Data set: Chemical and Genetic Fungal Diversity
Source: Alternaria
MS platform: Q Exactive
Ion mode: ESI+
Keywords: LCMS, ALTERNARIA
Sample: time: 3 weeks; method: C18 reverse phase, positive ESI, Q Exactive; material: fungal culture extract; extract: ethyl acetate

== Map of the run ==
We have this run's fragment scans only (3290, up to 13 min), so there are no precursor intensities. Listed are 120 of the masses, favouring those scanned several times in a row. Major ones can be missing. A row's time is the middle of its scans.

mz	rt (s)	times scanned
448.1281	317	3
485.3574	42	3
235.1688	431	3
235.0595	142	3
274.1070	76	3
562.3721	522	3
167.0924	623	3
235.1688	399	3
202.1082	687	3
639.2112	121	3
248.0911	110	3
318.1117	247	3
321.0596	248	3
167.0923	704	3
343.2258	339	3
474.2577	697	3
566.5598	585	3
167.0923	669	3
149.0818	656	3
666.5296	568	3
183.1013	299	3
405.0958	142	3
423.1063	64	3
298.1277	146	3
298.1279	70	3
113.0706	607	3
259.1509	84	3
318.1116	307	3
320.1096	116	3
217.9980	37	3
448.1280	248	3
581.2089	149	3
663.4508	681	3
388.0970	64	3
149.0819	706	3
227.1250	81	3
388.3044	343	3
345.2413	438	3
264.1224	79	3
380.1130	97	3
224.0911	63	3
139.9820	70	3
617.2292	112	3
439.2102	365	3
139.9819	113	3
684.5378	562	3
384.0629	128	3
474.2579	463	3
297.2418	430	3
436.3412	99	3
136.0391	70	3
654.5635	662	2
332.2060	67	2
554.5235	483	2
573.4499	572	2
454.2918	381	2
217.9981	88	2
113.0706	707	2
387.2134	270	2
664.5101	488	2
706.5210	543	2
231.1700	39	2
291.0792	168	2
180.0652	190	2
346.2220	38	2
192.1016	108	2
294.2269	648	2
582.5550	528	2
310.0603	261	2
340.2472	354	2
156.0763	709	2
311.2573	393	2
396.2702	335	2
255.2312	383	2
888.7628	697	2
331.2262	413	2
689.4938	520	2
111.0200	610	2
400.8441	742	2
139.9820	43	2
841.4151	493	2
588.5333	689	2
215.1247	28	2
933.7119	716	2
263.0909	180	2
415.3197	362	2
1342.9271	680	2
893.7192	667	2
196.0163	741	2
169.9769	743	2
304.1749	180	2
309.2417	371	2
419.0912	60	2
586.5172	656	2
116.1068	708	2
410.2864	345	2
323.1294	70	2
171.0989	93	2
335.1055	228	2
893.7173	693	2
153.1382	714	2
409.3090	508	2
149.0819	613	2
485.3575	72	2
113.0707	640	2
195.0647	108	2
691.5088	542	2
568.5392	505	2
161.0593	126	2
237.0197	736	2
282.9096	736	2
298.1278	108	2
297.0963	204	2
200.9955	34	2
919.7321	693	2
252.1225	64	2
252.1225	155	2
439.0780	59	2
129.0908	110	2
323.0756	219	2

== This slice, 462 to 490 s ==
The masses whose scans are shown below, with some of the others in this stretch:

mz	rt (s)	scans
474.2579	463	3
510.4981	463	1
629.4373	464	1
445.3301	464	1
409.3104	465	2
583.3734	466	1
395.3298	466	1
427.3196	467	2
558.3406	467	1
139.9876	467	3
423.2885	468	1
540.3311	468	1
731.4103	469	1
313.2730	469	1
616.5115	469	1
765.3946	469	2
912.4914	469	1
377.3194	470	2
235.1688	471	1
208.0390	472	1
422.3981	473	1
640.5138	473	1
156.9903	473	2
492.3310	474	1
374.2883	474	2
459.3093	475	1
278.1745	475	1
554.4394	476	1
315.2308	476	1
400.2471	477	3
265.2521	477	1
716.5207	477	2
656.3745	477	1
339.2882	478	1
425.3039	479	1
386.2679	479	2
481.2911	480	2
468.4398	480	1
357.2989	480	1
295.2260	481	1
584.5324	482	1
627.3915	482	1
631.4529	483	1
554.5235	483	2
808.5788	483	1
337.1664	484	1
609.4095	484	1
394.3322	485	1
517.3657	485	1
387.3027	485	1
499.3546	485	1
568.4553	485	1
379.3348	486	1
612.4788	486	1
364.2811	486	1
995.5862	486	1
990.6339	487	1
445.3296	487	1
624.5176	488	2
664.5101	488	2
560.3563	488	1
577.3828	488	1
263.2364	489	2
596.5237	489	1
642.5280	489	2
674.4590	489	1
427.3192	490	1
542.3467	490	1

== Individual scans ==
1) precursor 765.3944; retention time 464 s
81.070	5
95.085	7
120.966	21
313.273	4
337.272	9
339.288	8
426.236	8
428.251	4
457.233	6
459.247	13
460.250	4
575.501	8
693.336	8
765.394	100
Small ions: 95.085 C7H11+, 81.070 C6H9+. No formula scored well. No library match.

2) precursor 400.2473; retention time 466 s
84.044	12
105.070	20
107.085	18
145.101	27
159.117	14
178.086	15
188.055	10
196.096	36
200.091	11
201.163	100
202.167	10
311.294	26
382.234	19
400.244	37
Level 3: C24H33NO4 | [M+H]+ | Altersetin or isomer | CC=CC=CC1C=CC2CC(C)CCC2C1(C)C(O)=C1C(=O)C(C(C)O)N=C1O The isomer CC=CC=CC1C=CC2CC(C)CCC2C1(C)C(=O)c1c(O)[nH]c(C(C)O)c1O fits about as well. Compound class: Organoheterocyclic compounds > Pyrrolines.
Assigned peaks: m/z 84.044 C4H6NO+; m/z 105.070 C8H9+; m/z 107.085 C8H11+; m/z 145.101 C11H13+; m/z 159.117 C12H15+; m/z 178.086 C10H12NO2+; m/z 196.096 C10H14NO3+; m/z 201.163 C15H21+ (C9H13NO4 lost); m/z 400.244 C24H34NO4+ (precursor)

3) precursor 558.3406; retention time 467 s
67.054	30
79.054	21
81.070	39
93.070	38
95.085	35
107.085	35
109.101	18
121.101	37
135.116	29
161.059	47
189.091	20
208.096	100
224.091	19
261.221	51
Ion formula C32H48NO7+; adduct and structure open. Confidence 0.98.
Assigned peaks: m/z 67.054 C5H7+; m/z 79.054 C6H7+; m/z 81.070 C6H9+; m/z 93.070 C7H9+; m/z 95.085 C7H11+; m/z 107.085 C8H11+; m/z 109.101 C8H13+; m/z 135.116 C10H15+; m/z 161.059 C10H9O2+; m/z 189.091 C12H13O2+; m/z 208.096 C11H14NO3+; m/z 224.091 C11H14NO4+; m/z 261.221 C18H29O+

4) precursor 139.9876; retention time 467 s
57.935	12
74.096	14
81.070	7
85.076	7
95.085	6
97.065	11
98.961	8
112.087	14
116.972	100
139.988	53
No formula scored well. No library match.

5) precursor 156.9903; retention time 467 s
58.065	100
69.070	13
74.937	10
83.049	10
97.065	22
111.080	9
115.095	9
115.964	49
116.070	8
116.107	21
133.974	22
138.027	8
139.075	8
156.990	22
No formula scored well. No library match.

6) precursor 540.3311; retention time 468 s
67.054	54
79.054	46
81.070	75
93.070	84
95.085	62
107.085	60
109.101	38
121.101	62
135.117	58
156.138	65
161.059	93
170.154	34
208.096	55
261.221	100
Ion formula C32H46NO6+; adduct and structure open. This ion alone may not settle the call. Confidence 0.95.
Assigned peaks: m/z 67.054 C5H7+; m/z 79.054 C6H7+; m/z 81.070 C6H9+; m/z 93.070 C7H9+; m/z 95.085 C7H11+; m/z 107.085 C8H11+; m/z 109.101 C8H13+; m/z 135.117 C10H15+; m/z 156.138 C9H18NO+; m/z 161.059 C10H9O2+; m/z 170.154 C10H20NO+; m/z 208.096 C11H14NO3+; m/z 261.221 C18H29O+

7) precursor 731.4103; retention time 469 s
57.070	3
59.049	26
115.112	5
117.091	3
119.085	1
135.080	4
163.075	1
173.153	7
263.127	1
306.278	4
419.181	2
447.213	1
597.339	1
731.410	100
Small ions: 173.153 C10H21O2+, 135.080 C9H11O+, 119.085 C9H11+, 117.091 C6H13O2+, 115.112 C7H15O+, 59.049 C3H7O+, 57.070 C4H9+. Formula candidates: C42H60NaO9+ 0.16; C39H59N2O11+ 0.08. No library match.

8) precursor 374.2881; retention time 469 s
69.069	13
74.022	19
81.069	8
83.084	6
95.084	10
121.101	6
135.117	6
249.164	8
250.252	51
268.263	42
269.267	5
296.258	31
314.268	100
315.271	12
Ion C20H40NO5+, likely [M+H]+ of C20H39NO5; structure open. Confidence 0.96. Likely class: Carboxylic acids and derivatives.
Ranked candidates for C20H39NO5 [M+H]+: CCCCCCCCCCCCCC(CC(O)C(N)C(=O)O)OC(C)=O (in silico) 0.12; not listed 0.88
Assigned peaks: m/z 69.069 C5H9+; m/z 135.117 C10H15+; m/z 250.252 C17H32N+ (C3H8O5 lost); m/z 268.263 C17H34NO+ (C3H6O4 lost); m/z 296.258 C18H34NO2+ (C2H6O3 lost); m/z 314.268 C18H36NO3+ (C2H4O2 lost)

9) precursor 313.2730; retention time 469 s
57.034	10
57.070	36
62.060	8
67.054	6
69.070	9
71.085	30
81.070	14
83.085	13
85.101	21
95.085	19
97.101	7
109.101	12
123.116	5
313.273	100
Tentatively the lipid MG 16:0 (C19H38O4, [M+H-H2O]+). Confidence 0.69.
Assigned peaks: m/z 57.034 C3H5O+; m/z 57.070 C4H9+; m/z 67.054 C5H7+; m/z 69.070 C5H9+; m/z 71.085 C5H11+; m/z 81.070 C6H9+; m/z 83.085 C6H11+; m/z 85.101 C6H13+; m/z 95.085 C7H11+; m/z 97.101 C7H13+; m/z 109.101 C8H13+; m/z 123.116 C9H15+ (C10H22O3 lost); m/z 313.273 C19H37O3+ (precursor)

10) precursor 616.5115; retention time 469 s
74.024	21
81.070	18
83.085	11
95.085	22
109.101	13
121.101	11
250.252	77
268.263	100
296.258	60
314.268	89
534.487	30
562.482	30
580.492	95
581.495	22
Tentative composition C35H70NO7+. Confidence 0.63.
Assigned peaks: m/z 74.024 C2H4NO2+; m/z 81.070 C6H9+; m/z 83.085 C6H11+; m/z 95.085 C7H11+; m/z 109.101 C8H13+; m/z 250.252 C17H32N+; m/z 268.263 C17H34NO+; m/z 296.258 C18H34NO2+; m/z 314.268 C18H36NO3+; m/z 534.487 C34H64NO3+; m/z 562.482 C35H64NO4+ (3 H2O lost); m/z 580.492 C35H66NO5+ (2 H2O lost)

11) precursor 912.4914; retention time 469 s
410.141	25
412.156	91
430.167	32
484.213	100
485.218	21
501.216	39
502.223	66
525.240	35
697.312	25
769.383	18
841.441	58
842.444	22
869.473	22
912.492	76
No formula scored well. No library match.

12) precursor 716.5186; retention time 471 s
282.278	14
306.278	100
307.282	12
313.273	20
Ion formula C39H75NO8P+; adduct and structure open. Confidence 0.96. Likely class: Glycerophospholipids.
Assigned peaks: m/z 282.278 C18H36NO+; m/z 306.278 C20H36NO+; m/z 313.273 C19H37O3+

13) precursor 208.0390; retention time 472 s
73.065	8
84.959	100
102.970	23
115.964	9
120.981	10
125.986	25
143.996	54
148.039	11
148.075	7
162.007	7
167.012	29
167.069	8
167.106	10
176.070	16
Likely calcium adduct ion: CaC7H10N3O2+. A better scan would help confirm this. Confidence 0.79.

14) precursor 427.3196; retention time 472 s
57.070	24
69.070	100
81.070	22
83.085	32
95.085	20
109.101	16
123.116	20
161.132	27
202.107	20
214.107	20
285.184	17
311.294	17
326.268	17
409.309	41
Ion formula C28H43O3+; adduct and structure open. Confidence 1.00. Likely class: Steroids and steroid derivatives.
Assigned peaks: m/z 57.070 C4H9+; m/z 69.070 C5H9+; m/z 81.070 C6H9+; m/z 83.085 C6H11+; m/z 95.085 C7H11+; m/z 109.101 C8H13+; m/z 123.116 C9H15+; m/z 161.132 C12H17+; m/z 285.184 C19H25O2+ (C9H18O lost); m/z 311.294 C20H39O2+ (C8H4O lost); m/z 409.309 C28H41O2+ (H2O lost)

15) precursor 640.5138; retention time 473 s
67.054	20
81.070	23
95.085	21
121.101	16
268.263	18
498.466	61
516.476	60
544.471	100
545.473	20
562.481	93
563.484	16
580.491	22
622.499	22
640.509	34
Tentative composition C37H70NO7+. Confidence 0.76.
Assigned peaks: m/z 67.054 C5H7+; m/z 81.070 C6H9+; m/z 95.085 C7H11+; m/z 268.263 C17H34NO+; m/z 498.466 C34H60NO+; m/z 516.476 C34H62NO2+ (C3H8O5 lost); m/z 544.471 C35H62NO3+; m/z 562.481 C35H64NO4+ (C2H6O3 lost); m/z 580.491 C35H66NO5+ (C2H4O2 lost); m/z 640.509 C37H70NO7+ (precursor)

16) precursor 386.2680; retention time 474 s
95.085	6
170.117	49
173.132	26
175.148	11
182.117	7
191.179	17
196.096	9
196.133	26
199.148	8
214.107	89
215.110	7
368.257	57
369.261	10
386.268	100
Ion C24H36NO3+, likely [M+H]+ of C24H35NO3; structure open. Confidence 0.92.
Assigned peaks: m/z 95.085 C7H11+; m/z 170.117 C9H16NO2+; m/z 173.132 C13H17+; m/z 175.148 C13H19+; m/z 182.117 C10H16NO2+; m/z 191.179 C14H23+ (C10H13NO3 lost); m/z 196.096 C10H14NO3+ (C14H22 lost); m/z 196.133 C11H18NO2+ (C13H18O lost); m/z 199.148 C15H19+ (C9H17NO3 lost); m/z 368.257 C24H34NO2+ (H2O lost); m/z 386.268 C24H36NO3+ (precursor)

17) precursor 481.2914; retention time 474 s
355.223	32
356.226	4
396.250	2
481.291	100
Ion C28H42NaO5+, likely [M+Na]+ of C28H42O5; structure open. Confidence 0.84. Likely class: Prenol lipids.
Assigned peaks: m/z 355.223 C21H32NaO3+ (C7H10O2 lost); m/z 481.291 C28H42NaO5+ (precursor)

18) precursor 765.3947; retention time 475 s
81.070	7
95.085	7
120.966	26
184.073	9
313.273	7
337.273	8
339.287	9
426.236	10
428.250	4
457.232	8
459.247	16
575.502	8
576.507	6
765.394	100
Small ions: 95.085 C7H11+, 81.070 C6H9+. No formula scored well. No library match.

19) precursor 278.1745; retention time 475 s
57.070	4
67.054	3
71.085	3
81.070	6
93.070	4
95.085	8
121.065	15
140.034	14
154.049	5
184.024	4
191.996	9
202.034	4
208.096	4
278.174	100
Ion C16H24NO3+, likely [M+H]+ of C16H23NO3; structure open. Confidence 0.97.
Ranked candidates for C16H23NO3 [M+H]+: Cordypyridone B, C=CC1(C)CC(C)CC(C)C1c1c(O)ccn(O)c1=O 0.09; CC1CC(C)C2c3c(ccn(O)c3=O)OC(C)C2(C)C1 0.06; Asperpyridone A, COn1ccc2c(c1=O)C1C(C)CC(C)CC1C(C)O2 0.03; not listed 0.82
Assigned peaks: m/z 57.070 C4H9+; m/z 67.054 C5H7+; m/z 71.085 C5H11+; m/z 81.070 C6H9+ (C10H15NO3 lost); m/z 93.070 C7H9+ (C9H15NO3 lost); m/z 95.085 C7H11+ (C9H13NO3 lost); m/z 121.065 C8H9O+ (C8H15NO2 lost); m/z 140.034 C6H6NO3+ (C10H18 lost); m/z 154.049 C7H8NO3+ (C9H16 lost); m/z 208.096 C11H14NO3+ (C5H10 lost); m/z 278.174 C16H24NO3+ (precursor)

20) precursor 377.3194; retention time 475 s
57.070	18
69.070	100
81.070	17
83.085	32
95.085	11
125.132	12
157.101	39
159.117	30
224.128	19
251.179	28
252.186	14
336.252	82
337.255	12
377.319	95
Ion formula C28H41+; adduct and structure open. Confidence 0.98. Likely class: Steroids and steroid derivatives.
Assigned peaks: m/z 57.070 C4H9+; m/z 69.070 C5H9+; m/z 81.070 C6H9+; m/z 83.085 C6H11+; m/z 95.085 C7H11+; m/z 125.132 C9H17+; m/z 157.101 C12H13+; m/z 159.117 C12H15+; m/z 251.179 C19H23+ (C9H18 lost); m/z 252.186 C19H24+•; m/z 377.319 C28H41+ (precursor)

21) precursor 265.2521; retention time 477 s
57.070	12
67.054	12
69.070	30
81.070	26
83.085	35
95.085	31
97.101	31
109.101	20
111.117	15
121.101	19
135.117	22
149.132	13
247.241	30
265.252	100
Ion formula C18H33O+; adduct and structure open. Confidence 1.00. Likely class: Fatty Acyls.
Assigned peaks: m/z 57.070 C4H9+; m/z 67.054 C5H7+ (C13H26O lost); m/z 69.070 C5H9+ (C13H24O lost); m/z 81.070 C6H9+ (C12H24O lost); m/z 83.085 C6H11+ (C12H22O lost); m/z 95.085 C7H11+ (C11H22O lost); m/z 97.101 C7H13+ (C11H20O lost); m/z 109.101 C8H13+ (C10H20O lost); m/z 111.117 C8H15+ (C10H18O lost); m/z 135.117 C10H15+ (C8H18O lost); m/z 149.132 C11H17+ (C7H16O lost); m/z 247.241 C18H31+ (H2O lost); m/z 265.252 C18H33O+ (precursor)

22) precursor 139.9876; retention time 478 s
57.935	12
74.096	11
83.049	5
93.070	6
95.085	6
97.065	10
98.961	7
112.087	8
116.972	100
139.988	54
No formula scored well. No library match.

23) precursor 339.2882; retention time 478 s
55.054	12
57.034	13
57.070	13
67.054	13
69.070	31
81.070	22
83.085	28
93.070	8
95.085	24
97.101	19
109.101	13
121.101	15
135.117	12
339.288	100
Ion formula C21H39O3+; adduct and structure open. Confidence 1.00. Likely class: Glycerolipids.
Assigned peaks: m/z 55.054 C4H7+; m/z 57.034 C3H5O+; m/z 57.070 C4H9+; m/z 67.054 C5H7+; m/z 69.070 C5H9+; m/z 81.070 C6H9+; m/z 83.085 C6H11+; m/z 93.070 C7H9+; m/z 95.085 C7H11+; m/z 97.101 C7H13+; m/z 109.101 C8H13+; m/z 135.117 C10H15+; m/z 339.288 C21H39O3+ (precursor)

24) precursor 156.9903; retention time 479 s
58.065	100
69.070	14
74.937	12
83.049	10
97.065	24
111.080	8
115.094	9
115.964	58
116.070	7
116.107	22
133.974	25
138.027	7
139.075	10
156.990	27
No formula scored well. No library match.

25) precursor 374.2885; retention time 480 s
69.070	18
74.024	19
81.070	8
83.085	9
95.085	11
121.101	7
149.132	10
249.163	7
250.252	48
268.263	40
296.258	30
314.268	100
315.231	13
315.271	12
Ion C20H40NO5+, likely [M+H]+ of C20H39NO5; structure open. Confidence 0.95. Likely class: Carboxylic acids and derivatives.
Ranked candidates for C20H39NO5 [M+H]+: CCCCCCCCCCCCCC(CC(O)C(N)C(=O)O)OC(C)=O (in silico) 0.12; not listed 0.88
Assigned peaks: m/z 69.070 C5H9+; m/z 74.024 C2H4NO2+; m/z 81.070 C6H9+; m/z 83.085 C6H11+; m/z 95.085 C7H11+; m/z 149.132 C11H17+; m/z 250.252 C17H32N+ (C3H8O5 lost); m/z 268.263 C17H34NO+ (C3H6O4 lost); m/z 296.258 C18H34NO2+ (C2H6O3 lost); m/z 314.268 C18H36NO3+ (C2H4O2 lost)

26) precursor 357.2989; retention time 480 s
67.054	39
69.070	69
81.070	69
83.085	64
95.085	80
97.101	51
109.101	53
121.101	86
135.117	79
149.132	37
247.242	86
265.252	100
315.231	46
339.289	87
[M+H]+ of MG 18:1, C21H40O4; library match, given at the level the spectrum supports. Class: monoacylglycerol.
Assigned peaks: m/z 67.054 C5H7+; m/z 69.070 C5H9+; m/z 81.070 C6H9+; m/z 83.085 C6H11+; m/z 95.085 C7H11+; m/z 97.101 C7H13+; m/z 109.101 C8H13+; m/z 135.117 C10H15+; m/z 149.132 C11H17+; m/z 247.242 C18H31+; m/z 265.252 C18H33O+ (C3H8O3 lost); m/z 339.289 C21H39O3+ (H2O lost)

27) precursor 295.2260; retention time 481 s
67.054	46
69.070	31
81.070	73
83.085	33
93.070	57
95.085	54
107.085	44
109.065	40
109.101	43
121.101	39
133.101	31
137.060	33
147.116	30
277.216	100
Ion formula C18H31O3+; adduct and structure open. Confidence 1.00.
Assigned peaks: m/z 67.054 C5H7+; m/z 69.070 C5H9+; m/z 81.070 C6H9+; m/z 83.085 C6H11+; m/z 93.070 C7H9+; m/z 95.085 C7H11+; m/z 107.085 C8H11+ (C10H20O3 lost); m/z 109.065 C7H9O+ (C11H22O2 lost); m/z 109.101 C8H13+ (C10H18O3 lost); m/z 133.101 C10H13+ (C8H18O3 lost); m/z 137.060 C8H9O2+ (C10H22O lost); m/z 147.116 C11H15+ (C7H16O3 lost); m/z 277.216 C18H29O2+ (H2O lost)

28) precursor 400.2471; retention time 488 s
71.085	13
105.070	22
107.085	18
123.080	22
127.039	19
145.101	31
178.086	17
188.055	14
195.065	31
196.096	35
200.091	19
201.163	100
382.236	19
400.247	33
Level 3: C24H33NO4 | [M+H]+ | Altersetin or isomer | CC=CC=CC1C=CC2CC(C)CCC2C1(C)C(O)=C1C(=O)C(C(C)O)N=C1O The isomer CC=CC=CC1C=CC2CC(C)CCC2C1(C)C(=O)c1c(O)[nH]c(C(C)O)c1O fits about as well. Class: Pyrrolines.
Assigned peaks: m/z 105.070 C8H9+; m/z 107.085 C8H11+; m/z 145.101 C11H13+; m/z 178.086 C10H12NO2+; m/z 196.096 C10H14NO3+; m/z 201.163 C15H21+ (C9H13NO4 lost); m/z 382.236 C24H32NO3+ (H2O lost); m/z 400.247 C24H34NO4+ (precursor)

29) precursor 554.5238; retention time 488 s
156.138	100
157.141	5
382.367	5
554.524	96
C33H68N3O3+ fits the precursor's mass; [M+H]+ of C33H67N3O3. Structure not assigned.
Assigned peaks: m/z 156.138 C9H18NO+; m/z 382.367 C24H48NO2+ (C9H20N2O lost); m/z 554.524 C33H68N3O3+ (precursor)

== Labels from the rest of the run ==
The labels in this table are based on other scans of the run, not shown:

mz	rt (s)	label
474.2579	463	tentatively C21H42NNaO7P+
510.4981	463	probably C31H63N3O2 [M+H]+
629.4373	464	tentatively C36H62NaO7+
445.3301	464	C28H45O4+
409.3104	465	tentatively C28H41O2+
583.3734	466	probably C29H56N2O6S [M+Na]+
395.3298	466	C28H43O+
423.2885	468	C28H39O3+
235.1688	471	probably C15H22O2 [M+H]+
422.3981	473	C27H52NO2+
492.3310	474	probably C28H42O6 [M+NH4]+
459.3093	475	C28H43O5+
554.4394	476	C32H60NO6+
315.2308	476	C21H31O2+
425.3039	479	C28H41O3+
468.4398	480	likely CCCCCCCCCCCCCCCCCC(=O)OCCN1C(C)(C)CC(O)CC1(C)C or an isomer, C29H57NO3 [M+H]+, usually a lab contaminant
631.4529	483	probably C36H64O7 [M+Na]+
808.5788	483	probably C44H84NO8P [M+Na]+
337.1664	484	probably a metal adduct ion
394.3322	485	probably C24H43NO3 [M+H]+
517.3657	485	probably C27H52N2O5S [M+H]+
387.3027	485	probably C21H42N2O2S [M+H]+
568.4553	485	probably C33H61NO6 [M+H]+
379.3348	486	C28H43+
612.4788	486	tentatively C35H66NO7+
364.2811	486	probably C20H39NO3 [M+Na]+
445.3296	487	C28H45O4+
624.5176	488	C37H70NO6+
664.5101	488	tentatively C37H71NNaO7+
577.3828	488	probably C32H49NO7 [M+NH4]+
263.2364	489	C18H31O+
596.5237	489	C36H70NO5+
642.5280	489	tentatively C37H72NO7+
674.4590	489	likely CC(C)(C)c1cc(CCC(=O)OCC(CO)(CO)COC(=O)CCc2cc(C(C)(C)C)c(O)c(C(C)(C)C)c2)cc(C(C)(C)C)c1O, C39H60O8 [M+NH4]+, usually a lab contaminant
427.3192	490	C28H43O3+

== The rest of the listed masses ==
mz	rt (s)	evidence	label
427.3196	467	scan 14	C28H43O3+
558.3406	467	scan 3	C32H48NO7+
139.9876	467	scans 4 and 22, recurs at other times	unknown (perhaps background, or a peak's tail)
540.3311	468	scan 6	probably C32H46NO6+
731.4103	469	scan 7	unknown
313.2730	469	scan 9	tentatively MG 16:0, C19H38O4 [M+H-H2O]+
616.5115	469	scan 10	tentatively C35H70NO7+
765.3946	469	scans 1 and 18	unknown
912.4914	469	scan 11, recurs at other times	unknown (perhaps background, or a peak's tail)
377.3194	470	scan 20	C28H41+
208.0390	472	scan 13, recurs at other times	probably a calcium adduct ion (perhaps background, or a peak's tail)
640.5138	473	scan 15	tentatively C37H70NO7+
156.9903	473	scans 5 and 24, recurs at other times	unknown (perhaps background, or a peak's tail)
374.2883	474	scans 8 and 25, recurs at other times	probably C20H39NO5 [M+H]+ (perhaps background, or a peak's tail)
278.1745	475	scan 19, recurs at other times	probably C16H23NO3 [M+H]+ (perhaps background, or a peak's tail)
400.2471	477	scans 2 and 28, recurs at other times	tentatively Altersetin or an isomer, C24H33NO4 [M+H]+ (perhaps background, or a peak's tail)
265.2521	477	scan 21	C18H33O+
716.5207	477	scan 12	C39H75NO8P+
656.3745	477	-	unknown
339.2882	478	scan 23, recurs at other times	C21H39O3+ (perhaps background, or a peak's tail)
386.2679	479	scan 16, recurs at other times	probably C24H35NO3 [M+H]+ (perhaps background, or a peak's tail)
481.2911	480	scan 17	probably C28H42O5 [M+Na]+
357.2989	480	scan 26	putatively MG 18:1, C21H40O4 [M+H]+
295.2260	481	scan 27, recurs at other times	C18H31O3+ (perhaps background, or a peak's tail)
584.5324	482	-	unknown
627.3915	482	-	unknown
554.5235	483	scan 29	probably C33H67N3O3 [M+H]+
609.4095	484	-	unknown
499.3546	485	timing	probably [M+H-H2O]+ of the molecule that gives 517.3657 (C27H52N2O5S)
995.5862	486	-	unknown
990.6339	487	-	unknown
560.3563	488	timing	probably [M+H]+ of the molecule that gives 577.3828 (C32H49NO7)
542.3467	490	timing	probably [M+H-H2O]+ of the molecule that gives 577.3828 (C32H49NO7)

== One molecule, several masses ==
- At 485 s, 2 masses probably come from one molecule, C27H52N2O5S: 517.3657 [M+H]+ and 499.3546 [M+H-H2O]+.
- At 488 s, 3 masses probably come from one molecule, C32H49NO7: 577.3828 [M+NH4]+, 560.3563 [M+H]+ and 542.3467 [M+H-H2O]+.